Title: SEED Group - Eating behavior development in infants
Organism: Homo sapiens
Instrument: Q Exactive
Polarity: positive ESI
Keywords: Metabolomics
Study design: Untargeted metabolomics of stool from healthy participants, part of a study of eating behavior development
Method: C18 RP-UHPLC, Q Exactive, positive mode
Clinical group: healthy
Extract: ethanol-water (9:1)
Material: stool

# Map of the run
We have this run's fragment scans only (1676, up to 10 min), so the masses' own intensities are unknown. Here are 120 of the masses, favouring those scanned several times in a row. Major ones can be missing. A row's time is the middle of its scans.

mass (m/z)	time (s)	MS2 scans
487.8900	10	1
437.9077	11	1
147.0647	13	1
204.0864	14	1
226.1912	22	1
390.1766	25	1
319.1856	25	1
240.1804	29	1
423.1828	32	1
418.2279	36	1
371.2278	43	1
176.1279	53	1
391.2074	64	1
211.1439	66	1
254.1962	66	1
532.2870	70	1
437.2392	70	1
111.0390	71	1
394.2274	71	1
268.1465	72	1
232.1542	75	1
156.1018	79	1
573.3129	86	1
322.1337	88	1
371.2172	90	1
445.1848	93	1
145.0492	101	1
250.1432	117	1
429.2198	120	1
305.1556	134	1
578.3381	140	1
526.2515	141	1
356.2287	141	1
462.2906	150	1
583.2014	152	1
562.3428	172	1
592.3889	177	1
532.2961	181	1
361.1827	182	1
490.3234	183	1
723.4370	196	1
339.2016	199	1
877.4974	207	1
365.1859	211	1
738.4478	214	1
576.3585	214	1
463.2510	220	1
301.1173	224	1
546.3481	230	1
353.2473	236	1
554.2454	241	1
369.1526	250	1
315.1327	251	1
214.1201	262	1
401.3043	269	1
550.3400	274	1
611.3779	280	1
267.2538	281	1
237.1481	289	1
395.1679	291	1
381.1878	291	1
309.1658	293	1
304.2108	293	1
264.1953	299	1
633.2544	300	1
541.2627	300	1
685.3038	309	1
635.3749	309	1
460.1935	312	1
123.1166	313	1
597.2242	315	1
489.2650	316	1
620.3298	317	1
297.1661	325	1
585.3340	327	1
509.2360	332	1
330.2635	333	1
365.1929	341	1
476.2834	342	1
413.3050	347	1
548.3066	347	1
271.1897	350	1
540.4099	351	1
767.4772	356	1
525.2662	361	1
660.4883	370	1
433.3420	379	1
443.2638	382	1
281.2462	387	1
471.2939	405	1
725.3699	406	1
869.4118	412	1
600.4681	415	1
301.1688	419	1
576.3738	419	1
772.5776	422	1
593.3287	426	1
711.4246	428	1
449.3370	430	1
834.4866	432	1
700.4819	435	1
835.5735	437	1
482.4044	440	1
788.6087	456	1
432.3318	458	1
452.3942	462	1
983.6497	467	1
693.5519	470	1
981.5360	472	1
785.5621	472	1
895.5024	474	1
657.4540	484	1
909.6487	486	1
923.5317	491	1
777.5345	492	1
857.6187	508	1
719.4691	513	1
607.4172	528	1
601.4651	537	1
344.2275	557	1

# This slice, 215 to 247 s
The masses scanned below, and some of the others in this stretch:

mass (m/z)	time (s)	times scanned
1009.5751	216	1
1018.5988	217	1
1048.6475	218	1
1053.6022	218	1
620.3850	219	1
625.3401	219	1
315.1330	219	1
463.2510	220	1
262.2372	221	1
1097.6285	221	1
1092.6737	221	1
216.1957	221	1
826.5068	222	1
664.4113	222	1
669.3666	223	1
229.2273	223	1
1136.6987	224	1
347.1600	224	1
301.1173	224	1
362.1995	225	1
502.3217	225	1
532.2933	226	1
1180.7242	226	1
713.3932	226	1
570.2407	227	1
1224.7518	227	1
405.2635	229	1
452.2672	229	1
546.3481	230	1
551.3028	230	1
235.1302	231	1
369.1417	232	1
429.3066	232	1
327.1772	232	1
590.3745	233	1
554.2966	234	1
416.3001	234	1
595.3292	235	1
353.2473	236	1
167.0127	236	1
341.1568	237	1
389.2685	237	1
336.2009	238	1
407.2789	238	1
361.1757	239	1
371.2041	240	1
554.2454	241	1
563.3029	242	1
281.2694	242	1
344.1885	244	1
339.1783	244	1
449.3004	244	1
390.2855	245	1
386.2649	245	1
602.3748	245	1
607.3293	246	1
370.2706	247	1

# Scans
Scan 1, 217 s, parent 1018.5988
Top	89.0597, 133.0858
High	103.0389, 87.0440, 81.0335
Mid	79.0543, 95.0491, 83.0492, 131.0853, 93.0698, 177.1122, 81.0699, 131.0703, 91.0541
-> By mass alone: 131.0853 C10H11+, 131.0703 C6H11O3+, 103.0389 C4H7O3+, 95.0491 C6H7O+, 93.0698 C7H9+, 91.0541 C7H7+, 89.0597 C4H9O2+, 87.0440 C4H7O2+, 83.0492 C5H7O+, 81.0699 C6H9+, 81.0335 C5H5O+, 79.0543 C6H7+.

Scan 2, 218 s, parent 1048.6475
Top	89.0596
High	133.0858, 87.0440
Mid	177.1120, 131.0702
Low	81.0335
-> Tentatively OCCOCCOCCOCCOCCOCCOCCOCCOCCOCCOCCOCCOCCOCCOCCOCCOCCOCCOCCOCCOCCOCCOCCO (C46H94O24, [M+NH4]+). This scan alone may not settle the call. (p = 0.61).
Peaks: 177.1120 = C8H17O4+; 131.0702 = C6H11O3+; 89.0596 = C4H9O2+; 87.0440 = C4H7O2+; 81.0335 = C5H5O+
Ranked candidates for C46H94O24 [M+NH4]+: OCCOCCOCCOCCOCCOCCOCCOCCOCCOCCOCCOCCOCCOCCOCCOCCOCCOCCOCCOCCOCCOCCOCCO 0.61; not listed 0.39

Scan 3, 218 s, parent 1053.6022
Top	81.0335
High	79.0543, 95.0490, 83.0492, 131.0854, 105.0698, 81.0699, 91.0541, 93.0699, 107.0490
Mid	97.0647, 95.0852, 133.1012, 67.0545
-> Comes out with scan 2, and together they fit one molecule, C46H94O24, as [M+NH4]+ there and [M+Na]+ here. Tentatively OCCOCCOCCOCCOCCOCCOCCOCCOCCOCCOCCOCCOCCOCCOCCOCCOCCOCCOCCOCCOCCOCCOCCO (C46H94O24, [M+Na]+). Another ion of the same compound would help confirm this. (p = 0.60).
Peaks: 131.0854 = C10H11+; 107.0490 = C7H7O+; 105.0698 = C8H9+; 97.0647 = C6H9O+; 95.0852 = C7H11+; 95.0490 = C6H7O+; 93.0699 = C7H9+; 91.0541 = C7H7+; 83.0492 = C5H7O+; 81.0699 = C6H9+; 81.0335 = C5H5O+; 79.0543 = C6H7+; 67.0545 = C5H7+

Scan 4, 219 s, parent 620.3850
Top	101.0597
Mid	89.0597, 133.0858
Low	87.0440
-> Tentatively CCOC(=O)CCOCCOCCOCCOCCOCCOCCOCCOCCOCCOCCOCCO (C27H54O14, [M+NH4]+). (p = 0.52).
Peaks: 101.0597 = C5H9O2+; 89.0597 = C4H9O2+; 87.0440 = C4H7O2+
Ranked candidates for C27H54O14 [M+NH4]+: CCOC(=O)CCOCCOCCOCCOCCOCCOCCOCCOCCOCCOCCOCCO 0.52; CCC(=O)OCCOCCOCCOCCOCCOCCOCCOCCOCCOCCOCCOCCO (in silico) 0.03; not listed 0.45

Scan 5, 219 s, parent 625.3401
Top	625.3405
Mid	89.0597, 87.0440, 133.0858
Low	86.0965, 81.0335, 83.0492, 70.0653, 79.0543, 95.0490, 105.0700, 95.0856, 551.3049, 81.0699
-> Appears at about the same time as scan 4, and together they fit one molecule, C27H54O14, as [M+NH4]+ there and [M+Na]+ here. Without that clue: By mass alone: 105.0700 C8H9+, 95.0856 C7H11+, 95.0490 C6H7O+, 89.0597 C4H9O2+, 87.0440 C4H7O2+, 86.0965 C5H12N+, 83.0492 C5H7O+, 81.0699 C6H9+, 81.0335 C5H5O+, 79.0543 C6H7+, 70.0653 C4H8N+.

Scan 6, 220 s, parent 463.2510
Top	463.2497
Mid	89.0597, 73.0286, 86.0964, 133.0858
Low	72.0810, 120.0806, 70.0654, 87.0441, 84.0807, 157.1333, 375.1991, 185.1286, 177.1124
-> By mass alone: 120.0806 C8H10N+, 89.0597 C4H9O2+, 87.0441 C4H7O2+, 86.0964 C5H12N+, 84.0807 C5H10N+, 73.0286 C3H5O2+, 72.0810 C4H10N+, 70.0654 C4H8N+.

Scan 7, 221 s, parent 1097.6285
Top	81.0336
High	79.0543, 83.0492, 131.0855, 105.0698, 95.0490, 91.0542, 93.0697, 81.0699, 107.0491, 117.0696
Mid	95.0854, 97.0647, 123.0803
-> Tentatively OCCOCCOCCOCCOCCOCCOCCOCCOCCOCCOCCOCCOCCOCCOCCOCCOCCOCCOCCOCCOCCOCCOCCOCCO (C48H98O25, [M+Na]+). Another ion of the same compound would help confirm this. (p = 0.65).
Peaks: 131.0855 = C10H11+; 123.0803 = C8H11O+; 117.0696 = C9H9+; 107.0491 = C7H7O+; 105.0698 = C8H9+; 97.0647 = C6H9O+; 95.0854 = C7H11+; 95.0490 = C6H7O+; 93.0697 = C7H9+; 91.0542 = C7H7+; 83.0492 = C5H7O+; 81.0699 = C6H9+; 81.0336 = C5H5O+; 79.0543 = C6H7+

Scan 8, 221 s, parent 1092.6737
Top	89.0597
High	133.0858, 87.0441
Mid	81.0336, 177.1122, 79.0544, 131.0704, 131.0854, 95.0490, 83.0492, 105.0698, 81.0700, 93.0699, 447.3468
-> Appears at about the same time as scan 7, and the two masses fit one molecule, C48H98O25, as [M+Na]+ there and [M+NH4]+ here. Tentatively OCCOCCOCCOCCOCCOCCOCCOCCOCCOCCOCCOCCOCCOCCOCCOCCOCCOCCOCCOCCOCCOCCOCCOCCO (C48H98O25, [M+NH4]+). This scan alone may not settle the call. (p = 0.65).
Peaks: 447.3468 = C28H47O4+; 177.1122 = C8H17O4+; 131.0854 = C10H11+; 131.0704 = C6H11O3+; 105.0698 = C8H9+; 95.0490 = C6H7O+; 93.0699 = C7H9+; 89.0597 = C4H9O2+; 87.0441 = C4H7O2+; 83.0492 = C5H7O+; 81.0700 = C6H9+; 81.0336 = C5H5O+; 79.0544 = C6H7+
Ranked candidates for C48H98O25 [M+NH4]+: OCCOCCOCCOCCOCCOCCOCCOCCOCCOCCOCCOCCOCCOCCOCCOCCOCCOCCOCCOCCOCCOCCOCCOCCO 0.65; not listed 0.35

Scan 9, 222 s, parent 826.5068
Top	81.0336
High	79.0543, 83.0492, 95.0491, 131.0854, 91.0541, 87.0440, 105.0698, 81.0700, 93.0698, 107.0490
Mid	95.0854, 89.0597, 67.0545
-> By mass alone: 131.0854 C10H11+, 107.0490 C7H7O+, 105.0698 C8H9+, 95.0854 C7H11+, 95.0491 C6H7O+, 93.0698 C7H9+, 91.0541 C7H7+, 89.0597 C4H9O2+, 87.0440 C4H7O2+, 83.0492 C5H7O+, 81.0700 C6H9+, 81.0336 C5H5O+, 79.0543 C6H7+, 67.0545 C5H7+.

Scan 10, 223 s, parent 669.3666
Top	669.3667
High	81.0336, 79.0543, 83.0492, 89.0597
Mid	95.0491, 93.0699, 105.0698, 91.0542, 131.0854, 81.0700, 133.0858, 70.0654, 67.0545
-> By mass alone: 131.0854 C10H11+, 105.0698 C8H9+, 95.0491 C6H7O+, 93.0699 C7H9+, 91.0542 C7H7+, 89.0597 C4H9O2+, 83.0492 C5H7O+, 81.0700 C6H9+, 81.0336 C5H5O+, 79.0543 C6H7+, 70.0654 C4H8N+, 67.0545 C5H7+.

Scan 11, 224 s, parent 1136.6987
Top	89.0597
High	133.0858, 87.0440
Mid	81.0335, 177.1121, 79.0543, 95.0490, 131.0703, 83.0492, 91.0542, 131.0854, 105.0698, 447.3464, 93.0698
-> Best ion formula, uncertain: C50H106NO26+. (p = 0.56).
Peaks: 447.3464 = C28H47O4+; 177.1121 = C8H17O4+; 131.0854 = C10H11+; 131.0703 = C6H11O3+; 105.0698 = C8H9+; 95.0490 = C6H7O+; 93.0698 = C7H9+; 91.0542 = C7H7+; 89.0597 = C4H9O2+; 87.0440 = C4H7O2+; 83.0492 = C5H7O+; 81.0335 = C5H5O+; 79.0543 = C6H7+
Ranked candidates for C50H102O26 [M+NH4]+: OCCOCCOCCOCCOCCOCCOCCOCCOCCOCCOCCOCCOCCOCCOCCOCCOCCOCCOCCOCCOCCOCCOCCOCCOCCO 0.24; not listed 0.76

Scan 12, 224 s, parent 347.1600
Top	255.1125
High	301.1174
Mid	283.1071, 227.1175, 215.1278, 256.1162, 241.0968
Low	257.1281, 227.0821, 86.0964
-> C18H23N2O5+; most likely C18H22N2O5 as [M+H]+. No structure assigned. (p = 0.84).
Peaks: 301.1174 = C16H17N2O4+ loss of C2H6O; 283.1071 = C16H15N2O3+; 257.1281 = C15H17N2O2+ loss of C3H6O3; 255.1125 = C15H15N2O2+ loss of C3H8O3; 241.0968 = C14H13N2O2+; 227.1175 = C14H15N2O+; 227.0821 = C13H11N2O2+; 215.1278 = C11H19O4+; 86.0964 = C5H12N+

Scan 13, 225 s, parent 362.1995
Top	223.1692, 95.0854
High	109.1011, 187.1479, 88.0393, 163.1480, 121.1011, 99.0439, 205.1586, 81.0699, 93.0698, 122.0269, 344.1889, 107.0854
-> C17H32NO5S+; most likely C17H31NO5S as [M+H]+. No structure assigned. (p = 0.75).
Peaks: 344.1889 = C17H30NO4S+ loss of H2O; 223.1692 = C14H23O2+; 205.1586 = C14H21O+; 187.1479 = C14H19+; 163.1480 = C12H19+; 122.0269 = C3H8NO2S+; 121.1011 = C9H13+; 109.1011 = C8H13+; 107.0854 = C8H11+; 99.0439 = C5H7O2+; 95.0854 = C7H11+; 93.0698 = C7H9+; 88.0393 = C3H6NO2+; 81.0699 = C6H9+

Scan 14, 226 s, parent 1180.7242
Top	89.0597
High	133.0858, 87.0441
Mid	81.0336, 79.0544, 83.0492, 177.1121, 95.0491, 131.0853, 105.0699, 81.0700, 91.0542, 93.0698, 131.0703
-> Tentatively OCCOCCOCCOCCOCCOCCOCCOCCOCCOCCOCCOCCOCCOCCOCCOCCOCCOCCOCCOCCOCCOCCOCCOCCOCCOCCO (C52H106O27, [M+NH4]+). This scan alone may not settle the call. (p = 0.51).
Peaks: 177.1121 = C8H17O4+; 131.0853 = C10H11+; 131.0703 = C6H11O3+; 105.0699 = C8H9+; 95.0491 = C6H7O+; 93.0698 = C7H9+; 91.0542 = C7H7+; 89.0597 = C4H9O2+; 87.0441 = C4H7O2+; 83.0492 = C5H7O+; 81.0700 = C6H9+; 81.0336 = C5H5O+; 79.0544 = C6H7+
Ranked candidates for C52H106O27 [M+NH4]+: OCCOCCOCCOCCOCCOCCOCCOCCOCCOCCOCCOCCOCCOCCOCCOCCOCCOCCOCCOCCOCCOCCOCCOCCOCCOCCO 0.51; not listed 0.49

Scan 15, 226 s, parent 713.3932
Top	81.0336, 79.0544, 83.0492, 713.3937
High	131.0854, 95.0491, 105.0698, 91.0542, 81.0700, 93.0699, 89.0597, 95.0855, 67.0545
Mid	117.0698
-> C31H62NaO16+; most likely C31H62O16 as [M+Na]+. No structure assigned. Another ion of the same compound would help confirm this. (p = 0.72).
Peaks: 713.3937 = C31H62NaO16+ precursor; 131.0854 = C10H11+; 117.0698 = C9H9+; 105.0698 = C8H9+; 95.0855 = C7H11+; 95.0491 = C6H7O+; 93.0699 = C7H9+; 91.0542 = C7H7+; 89.0597 = C4H9O2+; 83.0492 = C5H7O+; 81.0700 = C6H9+; 81.0336 = C5H5O+; 79.0544 = C6H7+; 67.0545 = C5H7+

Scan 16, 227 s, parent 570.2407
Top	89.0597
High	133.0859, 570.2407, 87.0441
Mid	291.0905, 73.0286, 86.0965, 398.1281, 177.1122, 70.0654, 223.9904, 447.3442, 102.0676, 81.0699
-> By mass alone: 89.0597 C4H9O2+, 87.0441 C4H7O2+, 86.0965 C5H12N+, 81.0699 C6H9+, 73.0286 C3H5O2+, 70.0654 C4H8N+.

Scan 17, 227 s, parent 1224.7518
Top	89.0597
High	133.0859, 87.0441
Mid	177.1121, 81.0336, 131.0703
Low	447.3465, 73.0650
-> C54H114NO28+; most likely C54H110O28 as [M+NH4]+. No structure assigned. (p = 0.74).
Peaks: 447.3465 = C28H47O4+; 177.1121 = C8H17O4+; 131.0703 = C6H11O3+; 89.0597 = C4H9O2+; 87.0441 = C4H7O2+; 81.0336 = C5H5O+; 73.0650 = C4H9O+
Ranked candidates for C54H110O28 [M+NH4]+: heptacosaethylene glycol, OCCOCCOCCOCCOCCOCCOCCOCCOCCOCCOCCOCCOCCOCCOCCOCCOCCOCCOCCOCCOCCOCCOCCOCCOCCOCCOCCO 0.43; not listed 0.57

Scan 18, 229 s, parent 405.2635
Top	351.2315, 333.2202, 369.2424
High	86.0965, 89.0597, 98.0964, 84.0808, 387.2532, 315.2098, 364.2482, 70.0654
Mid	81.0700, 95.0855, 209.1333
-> Losses from the precursor: H2O to 387.2532, 2 H2O to 369.2424, 3 H2O to 351.2315. By mass alone: 98.0964 C6H12N+, 95.0855 C7H11+, 89.0597 C4H9O2+, 86.0965 C5H12N+, 84.0808 C5H10N+, 81.0700 C6H9+, 70.0654 C4H8N+.

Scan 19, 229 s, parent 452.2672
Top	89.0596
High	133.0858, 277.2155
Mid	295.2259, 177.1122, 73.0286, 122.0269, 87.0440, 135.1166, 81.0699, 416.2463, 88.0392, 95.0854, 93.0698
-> C21H42NO7S+; most likely C21H41NO7S as [M+H]+. No structure assigned. This scan alone may not settle the call. (p = 0.72).
Peaks: 416.2463 = C21H38NO5S+ loss of 2 H2O; 295.2259 = C18H31O3+; 277.2155 = C18H29O2+; 177.1122 = C8H17O4+; 135.1166 = C10H15+; 122.0269 = C3H8NO2S+; 95.0854 = C7H11+; 93.0698 = C7H9+; 89.0596 = C4H9O2+; 88.0392 = C3H6NO2+; 87.0440 = C4H7O2+; 81.0699 = C6H9+; 73.0286 = C3H5O2+

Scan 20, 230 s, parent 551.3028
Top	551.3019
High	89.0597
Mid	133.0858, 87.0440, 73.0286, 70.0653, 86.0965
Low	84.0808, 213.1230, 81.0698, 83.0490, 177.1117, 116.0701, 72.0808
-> By mass alone: 116.0701 C5H10NO2+, 89.0597 C4H9O2+, 87.0440 C4H7O2+, 86.0965 C5H12N+, 84.0808 C5H10N+, 83.0490 C5H7O+, 81.0698 C6H9+, 73.0286 C3H5O2+, 72.0808 C4H10N+, 70.0653 C4H8N+.

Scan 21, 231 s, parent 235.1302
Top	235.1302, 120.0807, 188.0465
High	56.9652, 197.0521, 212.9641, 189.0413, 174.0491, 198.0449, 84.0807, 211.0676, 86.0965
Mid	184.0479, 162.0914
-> By mass alone: 86.0965 C5H12N+, 84.0807 C5H10N+.

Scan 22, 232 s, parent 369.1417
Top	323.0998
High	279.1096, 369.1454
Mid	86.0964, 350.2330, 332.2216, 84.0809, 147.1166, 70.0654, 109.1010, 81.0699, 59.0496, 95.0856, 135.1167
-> Losses from the precursor: C2H6O to 323.0998. By mass alone: 147.1166 C11H15+, 135.1167 C10H15+, 109.1010 C8H13+, 95.0856 C7H11+, 86.0964 C5H12N+, 84.0809 C5H10N+, 81.0699 C6H9+, 70.0654 C4H8N+, 59.0496 C3H7O+. Formula candidates: C18H22N2NaO5+ 0.08.

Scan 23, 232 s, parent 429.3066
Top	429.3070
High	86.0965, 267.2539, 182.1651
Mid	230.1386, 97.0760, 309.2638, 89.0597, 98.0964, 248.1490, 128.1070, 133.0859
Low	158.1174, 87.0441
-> C21H41N4O5+; most likely C21H40N4O5 as [M+H]+. No structure assigned. (p = 0.89). Class: Polypeptides. This scan alone may not settle the call.
Peaks: 429.3070 = C21H41N4O5+ precursor; 309.2638 = C17H33N4O+; 267.2539 = C15H31N4+; 248.1490 = C11H22NO5+; 230.1386 = C11H20NO4+; 182.1651 = C10H20N3+; 158.1174 = C8H16NO2+; 128.1070 = C7H14NO+; 98.0964 = C6H12N+; 97.0760 = C5H9N2+; 87.0441 = C4H7O2+; 86.0965 = C5H12N+

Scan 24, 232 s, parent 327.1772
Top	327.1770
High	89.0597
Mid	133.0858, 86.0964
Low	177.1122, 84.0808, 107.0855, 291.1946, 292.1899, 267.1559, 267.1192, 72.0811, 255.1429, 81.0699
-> By mass alone: 107.0855 C8H11+, 89.0597 C4H9O2+, 86.0964 C5H12N+, 84.0808 C5H10N+, 81.0699 C6H9+, 72.0811 C4H10N+.

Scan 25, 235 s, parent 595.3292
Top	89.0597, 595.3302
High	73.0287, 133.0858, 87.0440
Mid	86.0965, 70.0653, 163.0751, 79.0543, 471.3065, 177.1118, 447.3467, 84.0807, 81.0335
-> By mass alone: 89.0597 C4H9O2+, 87.0440 C4H7O2+, 86.0965 C5H12N+, 84.0807 C5H10N+, 81.0335 C5H5O+, 79.0543 C6H7+, 73.0287 C3H5O2+, 70.0653 C4H8N+.

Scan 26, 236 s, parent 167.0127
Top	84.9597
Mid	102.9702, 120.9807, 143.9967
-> Likely inorganic or metal-containing ion. (p = 0.80)

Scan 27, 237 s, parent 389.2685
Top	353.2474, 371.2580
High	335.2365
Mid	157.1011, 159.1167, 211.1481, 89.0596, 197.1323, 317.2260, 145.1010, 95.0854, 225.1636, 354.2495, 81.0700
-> C24H37O4+; most likely C24H40O6 as [M+H-2H2O]+. No structure assigned. (p = 0.83). Class: Steroids and steroid derivatives.
Peaks: 371.2580 = C24H35O3+ loss of H2O; 353.2474 = C24H33O2+ loss of 2 H2O; 335.2365 = C24H31O+ loss of 3 H2O; 317.2260 = C24H29+; 225.1636 = C17H21+; 211.1481 = C16H19+; 197.1323 = C15H17+; 159.1167 = C12H15+; 157.1011 = C12H13+; 145.1010 = C11H13+; 95.0854 = C7H11+; 81.0700 = C6H9+
Ranked candidates: 3beta,7alpha,12alpha-Trihydroxychol-5-en-24-oic Acid, CC(CCC(=O)O)C1CCC2C3C(O)C=C4CC(O)CCC4(C)C3CC(O)C12C as [M+H-H2O]+ 0.11; CC(CCC(=O)O)C1CCC2C3C(O)C(O)C4CC(O)CCC4(C)C3CC(O)C12C as [M+H-2H2O]+ 0.05; CC(CCC(=O)O)C1CCC2C3C(=O)C(O)C4CC(O)CCC4(C)C3CCC12C as [M+H-H2O]+ 0.04; not listed 0.80

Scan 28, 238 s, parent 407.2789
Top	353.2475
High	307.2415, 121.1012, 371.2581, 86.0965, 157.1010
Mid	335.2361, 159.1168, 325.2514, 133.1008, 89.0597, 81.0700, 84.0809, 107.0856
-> Comes out with scan 27, and the two masses fit one molecule, C24H40O6, as [M+H-2H2O]+ there and [M+H-H2O]+ here. Going by this scan only: Losses from the precursor: 2 H2O to 371.2581, 3 H2O to 353.2475. By mass alone: 159.1168 C12H15+, 157.1010 C12H13+, 121.1012 C9H13+, 107.0856 C8H11+, 89.0597 C4H9O2+, 86.0965 C5H12N+, 84.0809 C5H10N+, 81.0700 C6H9+.

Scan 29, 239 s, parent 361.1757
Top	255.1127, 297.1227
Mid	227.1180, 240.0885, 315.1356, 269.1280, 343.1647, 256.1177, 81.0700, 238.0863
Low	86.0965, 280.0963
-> Best ion formula, uncertain: C19H25N2O5+. This scan alone may not settle the call. (p = 0.78).
Peaks: 343.1647 = C19H23N2O4+ loss of H2O; 297.1227 = C17H17N2O3+; 280.0963 = C17H14NO3+; 269.1280 = C16H17N2O2+ loss of C3H8O3; 255.1127 = C15H15N2O2+; 240.0885 = C14H12N2O2+•; 227.1180 = C14H15N2O+; 86.0965 = C5H12N+; 81.0700 = C6H9+

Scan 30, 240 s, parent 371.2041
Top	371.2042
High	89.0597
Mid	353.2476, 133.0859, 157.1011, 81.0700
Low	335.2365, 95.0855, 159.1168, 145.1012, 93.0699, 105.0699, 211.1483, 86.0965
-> By mass alone: 159.1168 C12H15+, 157.1011 C12H13+, 145.1012 C11H13+, 105.0699 C8H9+, 95.0855 C7H11+, 93.0699 C7H9+, 89.0597 C4H9O2+, 86.0965 C5H12N+, 81.0700 C6H9+.

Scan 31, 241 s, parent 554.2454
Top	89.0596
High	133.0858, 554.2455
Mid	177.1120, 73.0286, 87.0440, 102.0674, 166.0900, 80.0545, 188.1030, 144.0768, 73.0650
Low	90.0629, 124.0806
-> By mass alone: 89.0596 C4H9O2+, 87.0440 C4H7O2+, 73.0650 C4H9O+, 73.0286 C3H5O2+.

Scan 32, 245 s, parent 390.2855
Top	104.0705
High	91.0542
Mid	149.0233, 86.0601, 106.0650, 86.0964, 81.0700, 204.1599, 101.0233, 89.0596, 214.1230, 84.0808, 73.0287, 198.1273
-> Formula candidates: C20H40NO6+ 0.65. Assuming C20H40NO6+: fragments: 214.1230 C14H16NO+, 204.1599 C10H22NO3+, 198.1273 C14H16N+, 149.0233 C8H5O3+, 101.0233 C4H5O3+, 91.0542 C7H7+, 89.0596 C4H9O2+, 81.0700 C6H9+, 73.0287 C3H5O2+.

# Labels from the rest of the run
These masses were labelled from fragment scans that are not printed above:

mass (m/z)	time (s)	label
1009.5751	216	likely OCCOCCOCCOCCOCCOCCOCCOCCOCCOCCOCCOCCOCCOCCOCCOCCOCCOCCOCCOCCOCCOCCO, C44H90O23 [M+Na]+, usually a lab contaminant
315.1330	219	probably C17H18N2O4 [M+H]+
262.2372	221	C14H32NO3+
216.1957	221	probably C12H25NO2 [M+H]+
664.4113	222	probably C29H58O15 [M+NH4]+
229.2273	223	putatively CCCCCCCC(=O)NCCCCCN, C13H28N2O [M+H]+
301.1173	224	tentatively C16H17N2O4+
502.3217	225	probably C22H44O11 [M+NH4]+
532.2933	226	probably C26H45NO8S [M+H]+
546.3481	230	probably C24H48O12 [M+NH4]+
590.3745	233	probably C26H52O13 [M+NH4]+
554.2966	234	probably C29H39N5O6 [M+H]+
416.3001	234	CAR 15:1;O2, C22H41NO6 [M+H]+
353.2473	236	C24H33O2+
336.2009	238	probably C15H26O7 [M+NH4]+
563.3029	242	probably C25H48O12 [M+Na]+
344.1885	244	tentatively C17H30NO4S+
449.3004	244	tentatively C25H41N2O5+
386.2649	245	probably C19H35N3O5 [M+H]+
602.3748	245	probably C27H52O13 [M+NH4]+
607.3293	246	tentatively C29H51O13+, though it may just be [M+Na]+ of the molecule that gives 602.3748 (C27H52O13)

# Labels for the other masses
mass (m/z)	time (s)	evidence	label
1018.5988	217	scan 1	unknown
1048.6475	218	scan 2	tentatively OCCOCCOCCOCCOCCOCCOCCOCCOCCOCCOCCOCCOCCOCCOCCOCCOCCOCCOCCOCCOCCOCCOCCO, C46H94O24 [M+NH4]+, usually a lab contaminant
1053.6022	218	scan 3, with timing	probably [M+Na]+ of the molecule that gives 1048.6475 (C46H94O24), usually a lab contaminant
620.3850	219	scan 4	tentatively CCOC(=O)CCOCCOCCOCCOCCOCCOCCOCCOCCOCCOCCOCCO, C27H54O14 [M+NH4]+, usually a lab contaminant
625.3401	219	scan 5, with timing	probably [M+Na]+ of the molecule that gives 620.3850 (tentatively CCOC(=O)CCOCCOCCOCCOCCOCCOCCOCCOCCOCCOCCOCCO), usually a lab contaminant
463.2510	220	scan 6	unknown
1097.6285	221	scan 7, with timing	probably [M+Na]+ of the molecule that gives 1092.6737 (C48H98O25), usually a lab contaminant
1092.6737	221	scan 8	tentatively OCCOCCOCCOCCOCCOCCOCCOCCOCCOCCOCCOCCOCCOCCOCCOCCOCCOCCOCCOCCOCCOCCOCCOCCO, C48H98O25 [M+NH4]+, usually a lab contaminant
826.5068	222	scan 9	unknown
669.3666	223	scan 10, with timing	probably [M+Na]+ of the molecule that gives 664.4113 (C29H58O15)
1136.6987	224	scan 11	tentatively C50H106NO26+, in a PEG-type series, so probably a contaminant
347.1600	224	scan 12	probably C18H22N2O5 [M+H]+
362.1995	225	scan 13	probably C17H31NO5S [M+H]+
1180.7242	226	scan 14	tentatively OCCOCCOCCOCCOCCOCCOCCOCCOCCOCCOCCOCCOCCOCCOCCOCCOCCOCCOCCOCCOCCOCCOCCOCCOCCOCCO, C52H106O27 [M+NH4]+, usually a lab contaminant
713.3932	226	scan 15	probably C31H62O16 [M+Na]+
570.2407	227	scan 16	unknown
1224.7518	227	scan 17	probably C54H110O28 [M+NH4]+, in a PEG-type series, so probably a contaminant
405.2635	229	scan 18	unknown
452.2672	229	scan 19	probably C21H41NO7S [M+H]+
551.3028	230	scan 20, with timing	probably [M+Na]+ of the molecule that gives 546.3481 (C24H48O12)
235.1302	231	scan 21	unknown
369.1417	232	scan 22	unknown
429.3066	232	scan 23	probably C21H40N4O5 [M+H]+
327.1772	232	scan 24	unknown
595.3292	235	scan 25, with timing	probably [M+Na]+ of the molecule that gives 590.3745 (C26H52O13)
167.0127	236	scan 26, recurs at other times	probably an inorganic or metal-containing ion (perhaps background, or a peak's tail)
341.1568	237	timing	probably [M+Na]+ of the molecule that gives 336.2009 (C15H26O7)
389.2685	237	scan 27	probably C24H40O6 [M+H-2H2O]+
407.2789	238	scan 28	unknown
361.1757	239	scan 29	tentatively C19H25N2O5+
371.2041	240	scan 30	unknown
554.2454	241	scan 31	unknown
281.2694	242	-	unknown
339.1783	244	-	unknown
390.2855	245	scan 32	unknown
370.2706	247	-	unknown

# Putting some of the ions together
- At 218 s, 2 masses probably come from one molecule, tentatively OCCOCCOCCOCCOCCOCCOCCOCCOCCOCCOCCOCCOCCOCCOCCOCCOCCOCCOCCOCCOCCOCCOCCO (C46H94O24), usually a lab contaminant: 1048.6475 [M+NH4]+ and 1053.6022 [M+Na]+.
- At 219 s, 2 masses probably come from one molecule, tentatively CCOC(=O)CCOCCOCCOCCOCCOCCOCCOCCOCCOCCOCCOCCO (C27H54O14), usually a lab contaminant: 620.3850 [M+NH4]+ and 625.3401 [M+Na]+.
- At 221 s, 2 masses probably come from one molecule, tentatively OCCOCCOCCOCCOCCOCCOCCOCCOCCOCCOCCOCCOCCOCCOCCOCCOCCOCCOCCOCCOCCOCCOCCOCCO (C48H98O25), usually a lab contaminant: 1092.6737 [M+NH4]+ and 1097.6285 [M+Na]+.
- At 222 s, 2 masses probably come from one molecule, C29H58O15: 664.4113 [M+NH4]+ and 669.3666 [M+Na]+.
- At 230 s, 2 masses probably come from one molecule, C24H48O12: 546.3481 [M+NH4]+ and 551.3028 [M+Na]+.
- At 233 s, 2 masses probably come from one molecule, C26H52O13: 590.3745 [M+NH4]+ and 595.3292 [M+Na]+.
- At 238 s, 2 masses probably come from one molecule, C15H26O7: 336.2009 [M+NH4]+ and 341.1568 [M+Na]+.